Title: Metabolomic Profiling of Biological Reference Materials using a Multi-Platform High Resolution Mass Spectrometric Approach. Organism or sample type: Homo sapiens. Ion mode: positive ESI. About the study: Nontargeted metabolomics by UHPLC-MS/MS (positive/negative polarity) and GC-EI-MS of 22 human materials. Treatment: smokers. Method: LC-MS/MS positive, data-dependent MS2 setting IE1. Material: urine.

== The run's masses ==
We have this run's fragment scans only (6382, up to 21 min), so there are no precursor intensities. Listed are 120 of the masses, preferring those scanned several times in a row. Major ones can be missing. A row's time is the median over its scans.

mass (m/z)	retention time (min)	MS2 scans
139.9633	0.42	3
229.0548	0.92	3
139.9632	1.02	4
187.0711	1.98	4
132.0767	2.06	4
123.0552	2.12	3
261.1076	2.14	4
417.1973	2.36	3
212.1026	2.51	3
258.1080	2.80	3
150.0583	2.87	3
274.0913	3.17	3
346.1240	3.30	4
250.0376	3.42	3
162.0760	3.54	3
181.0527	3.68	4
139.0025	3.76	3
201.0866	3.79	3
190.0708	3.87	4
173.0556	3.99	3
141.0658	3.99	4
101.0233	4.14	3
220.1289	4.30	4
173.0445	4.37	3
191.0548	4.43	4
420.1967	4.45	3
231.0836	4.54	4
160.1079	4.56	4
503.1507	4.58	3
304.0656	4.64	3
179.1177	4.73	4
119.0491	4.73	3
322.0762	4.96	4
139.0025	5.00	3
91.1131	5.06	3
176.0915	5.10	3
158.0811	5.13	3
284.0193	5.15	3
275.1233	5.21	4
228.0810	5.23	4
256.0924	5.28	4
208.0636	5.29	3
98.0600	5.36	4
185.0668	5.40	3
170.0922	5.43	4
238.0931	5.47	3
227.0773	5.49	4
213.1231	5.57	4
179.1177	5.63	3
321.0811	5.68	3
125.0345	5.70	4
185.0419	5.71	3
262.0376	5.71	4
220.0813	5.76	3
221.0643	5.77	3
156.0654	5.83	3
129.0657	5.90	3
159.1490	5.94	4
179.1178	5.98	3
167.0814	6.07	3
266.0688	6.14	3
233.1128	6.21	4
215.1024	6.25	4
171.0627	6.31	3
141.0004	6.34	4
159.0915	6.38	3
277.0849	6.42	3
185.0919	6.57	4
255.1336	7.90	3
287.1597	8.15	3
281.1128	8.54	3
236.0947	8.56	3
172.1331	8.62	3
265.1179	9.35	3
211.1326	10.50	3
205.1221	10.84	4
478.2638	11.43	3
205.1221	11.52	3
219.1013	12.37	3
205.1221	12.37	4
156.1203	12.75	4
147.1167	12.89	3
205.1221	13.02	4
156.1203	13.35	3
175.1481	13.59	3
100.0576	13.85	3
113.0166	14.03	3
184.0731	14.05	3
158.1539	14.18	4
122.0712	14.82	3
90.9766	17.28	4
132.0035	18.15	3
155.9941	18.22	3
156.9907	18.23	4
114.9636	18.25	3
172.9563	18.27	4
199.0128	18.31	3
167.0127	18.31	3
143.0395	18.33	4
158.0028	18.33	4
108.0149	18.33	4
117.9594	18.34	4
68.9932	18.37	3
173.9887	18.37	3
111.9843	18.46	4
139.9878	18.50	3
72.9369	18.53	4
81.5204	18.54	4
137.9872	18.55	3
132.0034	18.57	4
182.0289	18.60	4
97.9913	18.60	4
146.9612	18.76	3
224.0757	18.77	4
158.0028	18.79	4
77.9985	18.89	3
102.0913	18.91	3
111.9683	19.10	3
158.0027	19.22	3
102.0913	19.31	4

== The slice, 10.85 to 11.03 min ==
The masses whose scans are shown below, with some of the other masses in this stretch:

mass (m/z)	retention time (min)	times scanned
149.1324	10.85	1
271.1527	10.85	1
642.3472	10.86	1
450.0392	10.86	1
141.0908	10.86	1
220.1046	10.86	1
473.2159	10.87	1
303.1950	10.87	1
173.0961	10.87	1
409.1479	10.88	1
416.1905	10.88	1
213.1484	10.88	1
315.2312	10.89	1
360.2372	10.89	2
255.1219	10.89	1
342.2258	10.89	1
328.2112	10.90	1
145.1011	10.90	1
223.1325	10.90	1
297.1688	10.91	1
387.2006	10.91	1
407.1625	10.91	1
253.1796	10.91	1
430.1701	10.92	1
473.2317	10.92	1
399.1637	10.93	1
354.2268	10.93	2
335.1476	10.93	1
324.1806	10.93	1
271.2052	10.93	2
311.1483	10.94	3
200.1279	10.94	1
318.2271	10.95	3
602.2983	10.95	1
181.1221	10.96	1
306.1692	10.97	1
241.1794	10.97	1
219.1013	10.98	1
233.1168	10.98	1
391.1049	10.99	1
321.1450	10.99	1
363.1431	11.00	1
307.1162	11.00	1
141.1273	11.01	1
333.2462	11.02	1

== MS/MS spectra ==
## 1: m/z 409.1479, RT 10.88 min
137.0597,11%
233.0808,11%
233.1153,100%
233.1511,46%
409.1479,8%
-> Ion C18H26NaO9+, likely [M+Na]+ of C18H26O9; structure open. (p = 0.88).
Fragment ions:
- 137.0597: C8H9O2+
- 233.0808: C13H13O4+
- 233.1153: C12H18NaO3+
- 233.1511: C13H22NaO2+
- 409.1479: C18H26NaO9+ (precursor)

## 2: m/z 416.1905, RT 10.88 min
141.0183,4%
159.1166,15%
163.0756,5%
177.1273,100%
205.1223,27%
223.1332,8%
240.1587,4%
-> Ion C19H30NO9+, likely [M+NH4]+ of C19H26O9; structure open. (p = 0.98).
Fragment ions:
- 141.0183: C6H5O4+
- 159.1166: C12H15+
- 163.0756: C10H11O2+
- 177.1273: C12H17O+
- 205.1223: C13H17O2+
- 223.1332: C13H19O3+
- 240.1587: C13H22NO3+

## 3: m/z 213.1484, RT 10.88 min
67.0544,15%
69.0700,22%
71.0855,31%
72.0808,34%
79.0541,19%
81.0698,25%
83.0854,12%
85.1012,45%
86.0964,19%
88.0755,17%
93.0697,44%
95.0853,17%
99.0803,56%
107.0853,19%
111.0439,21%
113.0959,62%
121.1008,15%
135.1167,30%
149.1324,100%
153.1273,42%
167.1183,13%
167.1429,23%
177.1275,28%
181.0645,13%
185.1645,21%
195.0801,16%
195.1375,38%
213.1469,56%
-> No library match. No formula scored well. Precursor loses H2O to 195.1375, 2 H2O to 177.1275, C2H4O2 to 153.1273, CH2O2 + H2O to 149.1324. Fragments with one fitting formula: 167.1429 C11H19O+, 167.1183 C9H15N2O+, 153.1273 C10H17O+, 149.1324 C11H17+, 135.1167 C10H15+, 121.1008 C9H13+, 113.0959 C7H13O+, 111.0439 C6H7O2+, 107.0853 C8H11+, 99.0803 C6H11O+, 95.0853 C7H11+, 93.0697 C7H9+, 85.1012 C6H13+, 83.0854 C6H11+, 81.0698 C6H9+, 79.0541 C6H7+, 71.0855 C5H11+, 69.0700 C5H9+, 67.0544 C5H7+.

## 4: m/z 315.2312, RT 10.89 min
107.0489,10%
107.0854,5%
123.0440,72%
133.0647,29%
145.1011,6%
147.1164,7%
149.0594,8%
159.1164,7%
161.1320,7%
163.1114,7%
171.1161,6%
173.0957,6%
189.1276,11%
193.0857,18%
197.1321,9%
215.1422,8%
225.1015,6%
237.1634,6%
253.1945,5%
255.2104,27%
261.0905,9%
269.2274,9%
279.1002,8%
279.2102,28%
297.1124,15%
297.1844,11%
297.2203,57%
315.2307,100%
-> Composition C21H31O2+; not identified further. (p = 1.00).
Fragment ions:
- 107.0489: C7H7O+
- 107.0854: C8H11+
- 123.0440: C7H7O2+
- 133.0647: C9H9O+
- 145.1011: C11H13+
- 147.1164: C11H15+
- 149.0594: C9H9O2+
- 159.1164: C12H15+
- 161.1320: C12H17+
- 163.1114: C11H15O+
- 171.1161: C13H15+
- 173.0957: C12H13O+
- 189.1276: C13H17O+
- 197.1321: C15H17+
- 215.1422: C15H19O+
- 237.1634: C18H21+
- 253.1945: C19H25+ (loss of C2H6O2)
- 255.2104: C19H27+ (loss of C2H4O2)
- 279.2102: C21H27+ (loss of 2 H2O)
- 297.2203: C21H29O+ (loss of H2O)
- 315.2307: C21H31O2+ (precursor)

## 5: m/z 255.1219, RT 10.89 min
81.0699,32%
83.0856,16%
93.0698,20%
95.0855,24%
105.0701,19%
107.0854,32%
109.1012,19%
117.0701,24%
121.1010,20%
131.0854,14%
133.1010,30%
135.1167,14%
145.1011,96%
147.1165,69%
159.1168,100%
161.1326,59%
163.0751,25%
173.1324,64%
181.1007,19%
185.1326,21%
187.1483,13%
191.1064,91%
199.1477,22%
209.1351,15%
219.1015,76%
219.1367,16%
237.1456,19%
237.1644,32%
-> Tentative composition C13H19O5+. (p = 0.63).
Fragment ions:
- 81.0699: C6H9+
- 83.0856: C6H11+
- 93.0698: C7H9+
- 95.0855: C7H11+
- 105.0701: C8H9+
- 107.0854: C8H11+
- 109.1012: C8H13+
- 117.0701: C9H9+
- 121.1010: C9H13+
- 131.0854: C10H11+
- 133.1010: C10H13+
- 135.1167: C10H15+
- 145.1011: C11H13+
- 147.1165: C11H15+
- 159.1168: C12H15+ (loss of CH4O5)
- 163.0751: C10H11O2+ (loss of C3H8O3)
- 191.1064: C12H15O2+ (loss of CH2O2 + H2O)
- 219.1015: C13H15O3+ (loss of 2 H2O)

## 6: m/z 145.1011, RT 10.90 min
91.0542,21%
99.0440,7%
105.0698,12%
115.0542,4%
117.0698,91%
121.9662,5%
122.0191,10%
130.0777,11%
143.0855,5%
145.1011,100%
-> Composition C11H13+; not identified further. (p = 1.00).
Fragment ions:
- 91.0542: C7H7+ (loss of C4H6)
- 105.0698: C8H9+ (loss of C3H4)
- 115.0542: C9H7+ (loss of C2H6)
- 117.0698: C9H9+ (loss of C2H4)
- 130.0777: C10H10+•
- 145.1011: C11H13+ (precursor)

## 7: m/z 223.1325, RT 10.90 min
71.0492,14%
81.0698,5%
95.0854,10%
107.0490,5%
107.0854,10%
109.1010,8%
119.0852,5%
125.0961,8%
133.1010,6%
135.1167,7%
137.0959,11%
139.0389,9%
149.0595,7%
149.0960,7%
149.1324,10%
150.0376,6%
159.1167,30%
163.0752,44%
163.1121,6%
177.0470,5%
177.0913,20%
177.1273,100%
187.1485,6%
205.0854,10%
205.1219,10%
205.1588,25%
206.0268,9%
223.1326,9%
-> Composition C13H19O3+; not identified further. (p = 1.00).
Fragment ions:
- 71.0492: C4H7O+
- 81.0698: C6H9+
- 95.0854: C7H11+
- 107.0490: C7H7O+
- 107.0854: C8H11+
- 109.1010: C8H13+
- 119.0852: C9H11+
- 125.0961: C8H13O+ (loss of C5H6O2)
- 133.1010: C10H13+ (loss of C3H6O3)
- 135.1167: C10H15+ (loss of C3H4O3)
- 137.0959: C9H13O+ (loss of C4H6O2)
- 139.0389: C7H7O3+ (loss of C6H12)
- 149.0595: C9H9O2+ (loss of C4H10O)
- 149.0960: C10H13O+ (loss of C3H6O2)
- 149.1324: C11H17+ (loss of C2H2O3)
- 159.1167: C12H15+ (loss of CH2O2 + H2O)
- 163.0752: C10H11O2+ (loss of C3H8O)
- 163.1121: C11H15O+ (loss of C2H4O2)
- 177.0913: C11H13O2+ (loss of C2H6O)
- 177.1273: C12H17O+ (loss of CH2O2)
- 205.1219: C13H17O2+ (loss of H2O)
- 223.1326: C13H19O3+ (precursor)

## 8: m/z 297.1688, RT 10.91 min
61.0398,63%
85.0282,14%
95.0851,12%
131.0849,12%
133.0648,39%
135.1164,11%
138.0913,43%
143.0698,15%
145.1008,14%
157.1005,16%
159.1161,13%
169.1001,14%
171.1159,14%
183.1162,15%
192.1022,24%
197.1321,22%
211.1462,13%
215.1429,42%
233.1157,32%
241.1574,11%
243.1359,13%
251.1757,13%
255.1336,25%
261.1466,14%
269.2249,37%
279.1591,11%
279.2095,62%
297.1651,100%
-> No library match. No formula scored well. Precursor loses H2O to 279.1591, C6H10O5 to 135.1164. Fragments with one fitting formula: 145.1008 C11H13+, 143.0698 C7H11O3+, 138.0913 C8H12NO+, 135.1164 C10H15+, 131.0849 C10H11+, 95.0851 C7H11+, 85.0282 C4H5O2+.

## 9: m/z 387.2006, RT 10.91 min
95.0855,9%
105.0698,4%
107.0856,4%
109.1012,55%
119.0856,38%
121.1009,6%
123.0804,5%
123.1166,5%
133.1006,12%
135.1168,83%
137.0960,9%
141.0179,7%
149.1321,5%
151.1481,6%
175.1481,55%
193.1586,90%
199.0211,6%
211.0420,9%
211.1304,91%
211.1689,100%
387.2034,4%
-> Ion C19H31O8+, likely [M+H]+ of C19H30O8; structure open. (p = 0.93).
Fragment ions:
- 95.0855: C7H11+
- 105.0698: C8H9+
- 107.0856: C8H11+
- 109.1012: C8H13+
- 119.0856: C9H11+
- 121.1009: C9H13+
- 123.0804: C8H11O+
- 123.1166: C9H15+
- 133.1006: C10H13+
- 135.1168: C10H15+
- 137.0960: C9H13O+
- 141.0179: C6H5O4+
- 149.1321: C11H17+
- 151.1481: C11H19+
- 175.1481: C13H19+
- 193.1586: C13H21O+
- 211.1689: C13H23O2+
- 387.2034: C19H31O8+ (precursor)

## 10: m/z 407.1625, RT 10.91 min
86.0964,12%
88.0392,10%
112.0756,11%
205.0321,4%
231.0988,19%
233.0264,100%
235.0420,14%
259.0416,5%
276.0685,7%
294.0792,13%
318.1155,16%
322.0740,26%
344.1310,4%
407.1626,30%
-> Ion C20H27N2O5S+, likely [M+H]+ of C20H26N2O5S; structure open. (p = 0.95).
Fragment ions:
- 86.0964: C5H12N+
- 88.0392: C3H6NO2+
- 112.0756: C6H10NO+
- 205.0321: C11H9O2S+
- 233.0264: C12H9O3S+
- 235.0420: C12H11O3S+
- 259.0416: C14H11O3S+
- 276.0685: C14H14NO3S+
- 294.0792: C14H16NO4S+
- 318.1155: C17H20NO3S+ (loss of C3H7NO2)
- 322.0740: C15H16NO5S+ (loss of C5H11N)
- 344.1310: C19H22NO3S+ (loss of CH5NO2)
- 407.1626: C20H27N2O5S+ (precursor)

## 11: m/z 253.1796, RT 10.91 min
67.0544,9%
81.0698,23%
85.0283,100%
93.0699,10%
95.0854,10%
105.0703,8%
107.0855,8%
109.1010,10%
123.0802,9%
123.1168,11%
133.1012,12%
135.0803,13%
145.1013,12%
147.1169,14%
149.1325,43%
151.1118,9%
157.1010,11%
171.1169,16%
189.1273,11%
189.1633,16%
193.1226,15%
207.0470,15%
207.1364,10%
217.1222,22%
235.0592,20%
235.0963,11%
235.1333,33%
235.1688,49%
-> Composition C15H25O3+; not identified further. (p = 1.00).
Fragment ions:
- 67.0544: C5H7+
- 81.0698: C6H9+
- 85.0283: C4H5O2+
- 93.0699: C7H9+
- 95.0854: C7H11+
- 105.0703: C8H9+
- 107.0855: C8H11+
- 109.1010: C8H13+
- 123.0802: C8H11O+
- 123.1168: C9H15+
- 133.1012: C10H13+
- 135.0803: C9H11O+
- 147.1169: C11H15+
- 149.1325: C11H17+
- 151.1118: C10H15O+
- 157.1010: C12H13+
- 171.1169: C13H15+
- 189.1273: C13H17O+
- 189.1633: C14H21+ (loss of CH2O2 + H2O)
- 193.1226: C12H17O2+ (loss of C3H8O)
- 235.1688: C15H23O2+ (loss of H2O)

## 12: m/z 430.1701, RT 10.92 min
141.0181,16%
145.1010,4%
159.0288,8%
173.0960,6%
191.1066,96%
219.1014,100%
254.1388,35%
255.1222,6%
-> Composition C19H28NO10+; not identified further. (p = 0.99).
Fragment ions:
- 141.0181: C6H5O4+
- 145.1010: C11H13+
- 159.0288: C6H7O5+
- 173.0960: C12H13O+
- 191.1066: C12H15O2+
- 219.1014: C13H15O3+
- 254.1388: C13H20NO4+
- 255.1222: C13H19O5+

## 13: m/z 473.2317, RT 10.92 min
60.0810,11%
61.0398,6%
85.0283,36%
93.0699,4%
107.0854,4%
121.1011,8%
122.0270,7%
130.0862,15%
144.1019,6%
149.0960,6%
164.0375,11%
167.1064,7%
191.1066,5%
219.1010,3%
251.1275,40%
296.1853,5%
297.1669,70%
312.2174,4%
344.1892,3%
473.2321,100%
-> Tentative composition C22H37N2O7S+. (p = 0.51).
Structure candidates for C22H36N2O7S [M+H]+, most likely first:
- CCCC=CC=CC(CC(=O)OC(CC(=O)[O-])C[N+](C)(C)C)SCC(NC(C)=O)C(=O)O (in silico): 11%
- none of these: 89%
Fragment ions:
- 60.0810: C3H10N+
- 85.0283: C4H5O2+
- 93.0699: C7H9+
- 107.0854: C8H11+
- 121.1011: C9H13+
- 122.0270: C3H8NO2S+
- 130.0862: C6H12NO2+
- 144.1019: C7H14NO2+
- 149.0960: C10H13O+
- 164.0375: C5H10NO3S+
- 167.1064: C10H15O2+
- 191.1066: C12H15O2+
- 219.1010: C13H15O3+
- 251.1275: C14H19O4+
- 296.1853: C16H26NO4+
- 297.1669: C20H25S+
- 312.2174: C17H30NO4+
- 344.1892: C17H30NO4S+
- 473.2321: C22H37N2O7S+ (precursor)

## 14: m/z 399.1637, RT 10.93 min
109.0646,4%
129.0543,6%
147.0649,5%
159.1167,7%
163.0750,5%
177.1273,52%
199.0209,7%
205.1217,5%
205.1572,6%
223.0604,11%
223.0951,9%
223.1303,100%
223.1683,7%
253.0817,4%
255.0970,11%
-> Elutes with scan 2, and the two masses fit one molecule, C19H26O9, as [M+NH4]+ there and [M+H]+ here. From this scan alone: Tentative composition C17H28NaO9+. A better scan would help confirm this. (p = 0.62).
Fragment ions:
- 109.0646: C7H9O+
- 129.0543: C6H9O3+
- 147.0649: C6H11O4+
- 159.1167: C12H15+
- 163.0750: C10H11O2+
- 177.1273: C12H17O+
- 199.0209: C6H8NaO6+
- 205.1217: C13H17O2+
- 205.1572: C12H22NaO+
- 223.1303: C11H20NaO3+
- 223.1683: C14H23O2+

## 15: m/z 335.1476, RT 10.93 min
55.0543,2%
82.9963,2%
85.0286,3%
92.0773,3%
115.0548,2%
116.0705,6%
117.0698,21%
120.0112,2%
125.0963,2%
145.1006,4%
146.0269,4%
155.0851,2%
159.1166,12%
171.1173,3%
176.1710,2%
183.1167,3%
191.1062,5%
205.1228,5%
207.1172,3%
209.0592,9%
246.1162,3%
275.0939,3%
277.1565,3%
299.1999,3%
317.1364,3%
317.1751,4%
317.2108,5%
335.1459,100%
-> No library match. No formula scored well. Precursor loses H2O to 317.1364, C6H8O6 to 159.1166. Fragments with one fitting formula: 171.1173 C13H15+, 159.1166 C12H15+, 155.0851 C12H11+, 145.1006 C11H13+, 125.0963 C8H13O+, 117.0698 C9H9+, 116.0705 C5H10NO2+, 85.0286 C4H5O2+, 55.0543 C4H7+.

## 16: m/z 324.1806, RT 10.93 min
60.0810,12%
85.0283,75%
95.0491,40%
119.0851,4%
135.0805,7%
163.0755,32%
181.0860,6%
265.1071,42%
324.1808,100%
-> Composition C17H26NO5+; not identified further. (p = 0.94).
Fragment ions:
- 60.0810: C3H10N+
- 85.0283: C4H5O2+
- 95.0491: C6H7O+
- 119.0851: C9H11+
- 135.0805: C9H11O+
- 163.0755: C10H11O2+
- 181.0860: C10H13O3+
- 265.1071: C14H17O5+ (loss of C3H9N)
- 324.1808: C17H26NO5+ (precursor)

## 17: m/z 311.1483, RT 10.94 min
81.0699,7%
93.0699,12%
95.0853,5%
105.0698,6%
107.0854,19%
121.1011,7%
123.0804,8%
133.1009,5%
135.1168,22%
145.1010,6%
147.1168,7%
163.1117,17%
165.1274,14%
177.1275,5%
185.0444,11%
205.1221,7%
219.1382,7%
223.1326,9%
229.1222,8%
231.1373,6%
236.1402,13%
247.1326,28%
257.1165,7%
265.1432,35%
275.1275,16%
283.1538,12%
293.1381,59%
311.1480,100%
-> Composition C16H23O6+; not identified further. (p = 1.00).
Structure candidates for C16H22O6 [M+H]+, most likely first:
- CC1=C(C(=O)O)OC2OC3(C)CCC4C(C)CCC1C24OO3: 18%
- CC1CCC2C(C3CO3)C(=O)OC3OC4(C)CCC1C32OO4: 9%
- none of these: 73%
Fragment ions:
- 81.0699: C6H9+
- 93.0699: C7H9+
- 95.0853: C7H11+
- 105.0698: C8H9+
- 107.0854: C8H11+
- 121.1011: C9H13+
- 123.0804: C8H11O+
- 133.1009: C10H13+
- 135.1168: C10H15+
- 145.1010: C11H13+
- 147.1168: C11H15+
- 163.1117: C11H15O+
- 165.1274: C11H17O+
- 177.1275: C12H17O+
- 185.0444: C8H9O5+
- 205.1221: C13H17O2+
- 219.1382: C14H19O2+ (loss of C2H4O4)
- 223.1326: C13H19O3+ (loss of C3H4O3)
- 229.1222: C15H17O2+
- 231.1373: C15H19O2+ (loss of CH4O4)
- 236.1402: C14H20O3+•
- 247.1326: C15H19O3+ (loss of CH2O2 + H2O)
- 257.1165: C16H17O3+ (loss of 3 H2O)
- 265.1432: C15H21O4+ (loss of CH2O2)
- 275.1275: C16H19O4+ (loss of 2 H2O)
- 283.1538: C15H23O5+ (loss of CO)
- 293.1381: C16H21O5+ (loss of H2O)
- 311.1480: C16H23O6+ (precursor)

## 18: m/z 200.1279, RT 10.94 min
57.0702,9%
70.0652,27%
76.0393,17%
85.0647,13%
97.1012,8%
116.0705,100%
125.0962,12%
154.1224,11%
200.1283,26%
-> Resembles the [M+H]+ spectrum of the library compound (CCCCCCCC(=O)N1CCCC1C(=O)O, m/z 242.1751); the precursor differs by -C3H6. 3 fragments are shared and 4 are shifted. Ion C10H18NO3+, neutral C10H17NO3. The scaffold is a hypothesis.
Fragment ions:
- 57.0702: C4H9+
- 70.0652: C4H8N+
- 85.0647: C5H9O+
- 116.0705: C5H10NO2+ (loss of C5H8O)
- 154.1224: C9H16NO+ (loss of CH2O2)
- 200.1283: C10H18NO3+ (precursor)

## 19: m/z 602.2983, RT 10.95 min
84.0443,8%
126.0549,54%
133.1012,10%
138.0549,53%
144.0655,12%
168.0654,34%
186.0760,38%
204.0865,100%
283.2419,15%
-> Tentative composition C29H48NO10S+. (p = 0.61).
Fragment ions:
- 84.0443: C4H6NO+
- 126.0549: C6H8NO2+
- 133.1012: C10H13+
- 138.0549: C7H8NO2+
- 144.0655: C6H10NO3+
- 168.0654: C8H10NO3+
- 186.0760: C8H12NO4+
- 204.0865: C8H14NO5+
- 283.2419: C21H31+

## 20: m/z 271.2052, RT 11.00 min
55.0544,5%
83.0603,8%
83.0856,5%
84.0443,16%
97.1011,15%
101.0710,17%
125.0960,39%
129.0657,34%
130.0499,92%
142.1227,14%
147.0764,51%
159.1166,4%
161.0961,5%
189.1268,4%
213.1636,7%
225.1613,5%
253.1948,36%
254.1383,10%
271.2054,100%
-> Composition C19H27O+; not identified further. A better scan would help confirm this.

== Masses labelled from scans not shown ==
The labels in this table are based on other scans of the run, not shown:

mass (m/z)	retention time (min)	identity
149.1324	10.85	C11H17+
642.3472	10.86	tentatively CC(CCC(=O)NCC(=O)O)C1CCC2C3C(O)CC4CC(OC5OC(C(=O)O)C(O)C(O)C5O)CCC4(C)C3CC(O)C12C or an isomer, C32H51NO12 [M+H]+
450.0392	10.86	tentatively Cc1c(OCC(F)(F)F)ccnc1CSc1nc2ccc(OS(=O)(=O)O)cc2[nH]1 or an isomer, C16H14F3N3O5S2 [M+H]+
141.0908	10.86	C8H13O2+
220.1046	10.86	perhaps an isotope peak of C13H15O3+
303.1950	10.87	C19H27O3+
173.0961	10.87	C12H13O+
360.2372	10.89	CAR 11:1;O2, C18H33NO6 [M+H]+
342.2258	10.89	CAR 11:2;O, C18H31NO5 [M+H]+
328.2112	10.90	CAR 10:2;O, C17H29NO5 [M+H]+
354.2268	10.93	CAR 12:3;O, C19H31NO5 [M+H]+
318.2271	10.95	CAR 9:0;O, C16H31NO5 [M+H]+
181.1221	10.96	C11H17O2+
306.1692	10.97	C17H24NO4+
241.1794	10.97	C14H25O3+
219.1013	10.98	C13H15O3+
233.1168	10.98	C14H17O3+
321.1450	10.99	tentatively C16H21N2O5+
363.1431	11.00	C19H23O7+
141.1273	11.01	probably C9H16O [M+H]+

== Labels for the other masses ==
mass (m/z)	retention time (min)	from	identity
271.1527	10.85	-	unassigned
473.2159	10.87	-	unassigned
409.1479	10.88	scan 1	probably C18H26O9 [M+Na]+
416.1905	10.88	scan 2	probably C19H26O9 [M+NH4]+
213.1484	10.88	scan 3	unassigned
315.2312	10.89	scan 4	C21H31O2+
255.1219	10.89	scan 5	tentatively C13H19O5+
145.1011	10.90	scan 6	C11H13+
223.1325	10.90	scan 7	C13H19O3+
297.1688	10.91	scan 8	unassigned
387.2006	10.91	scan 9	probably C19H30O8 [M+H]+
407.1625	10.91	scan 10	probably C20H26N2O5S [M+H]+
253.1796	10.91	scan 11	C15H25O3+
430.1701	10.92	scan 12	C19H28NO10+
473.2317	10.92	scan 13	tentatively C22H37N2O7S+
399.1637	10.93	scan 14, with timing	tentatively C17H28NaO9+, though it may just be [M+H]+ of the molecule that gives 416.1905 (C19H26O9)
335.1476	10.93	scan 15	unassigned
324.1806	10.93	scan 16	C17H26NO5+
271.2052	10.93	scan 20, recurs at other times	probably C19H27O+ (perhaps background, or a peak's tail)
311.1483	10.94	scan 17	C16H23O6+
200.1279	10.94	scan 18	probably C10H17NO3 [M+H]+
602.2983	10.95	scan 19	tentatively C29H48NO10S+
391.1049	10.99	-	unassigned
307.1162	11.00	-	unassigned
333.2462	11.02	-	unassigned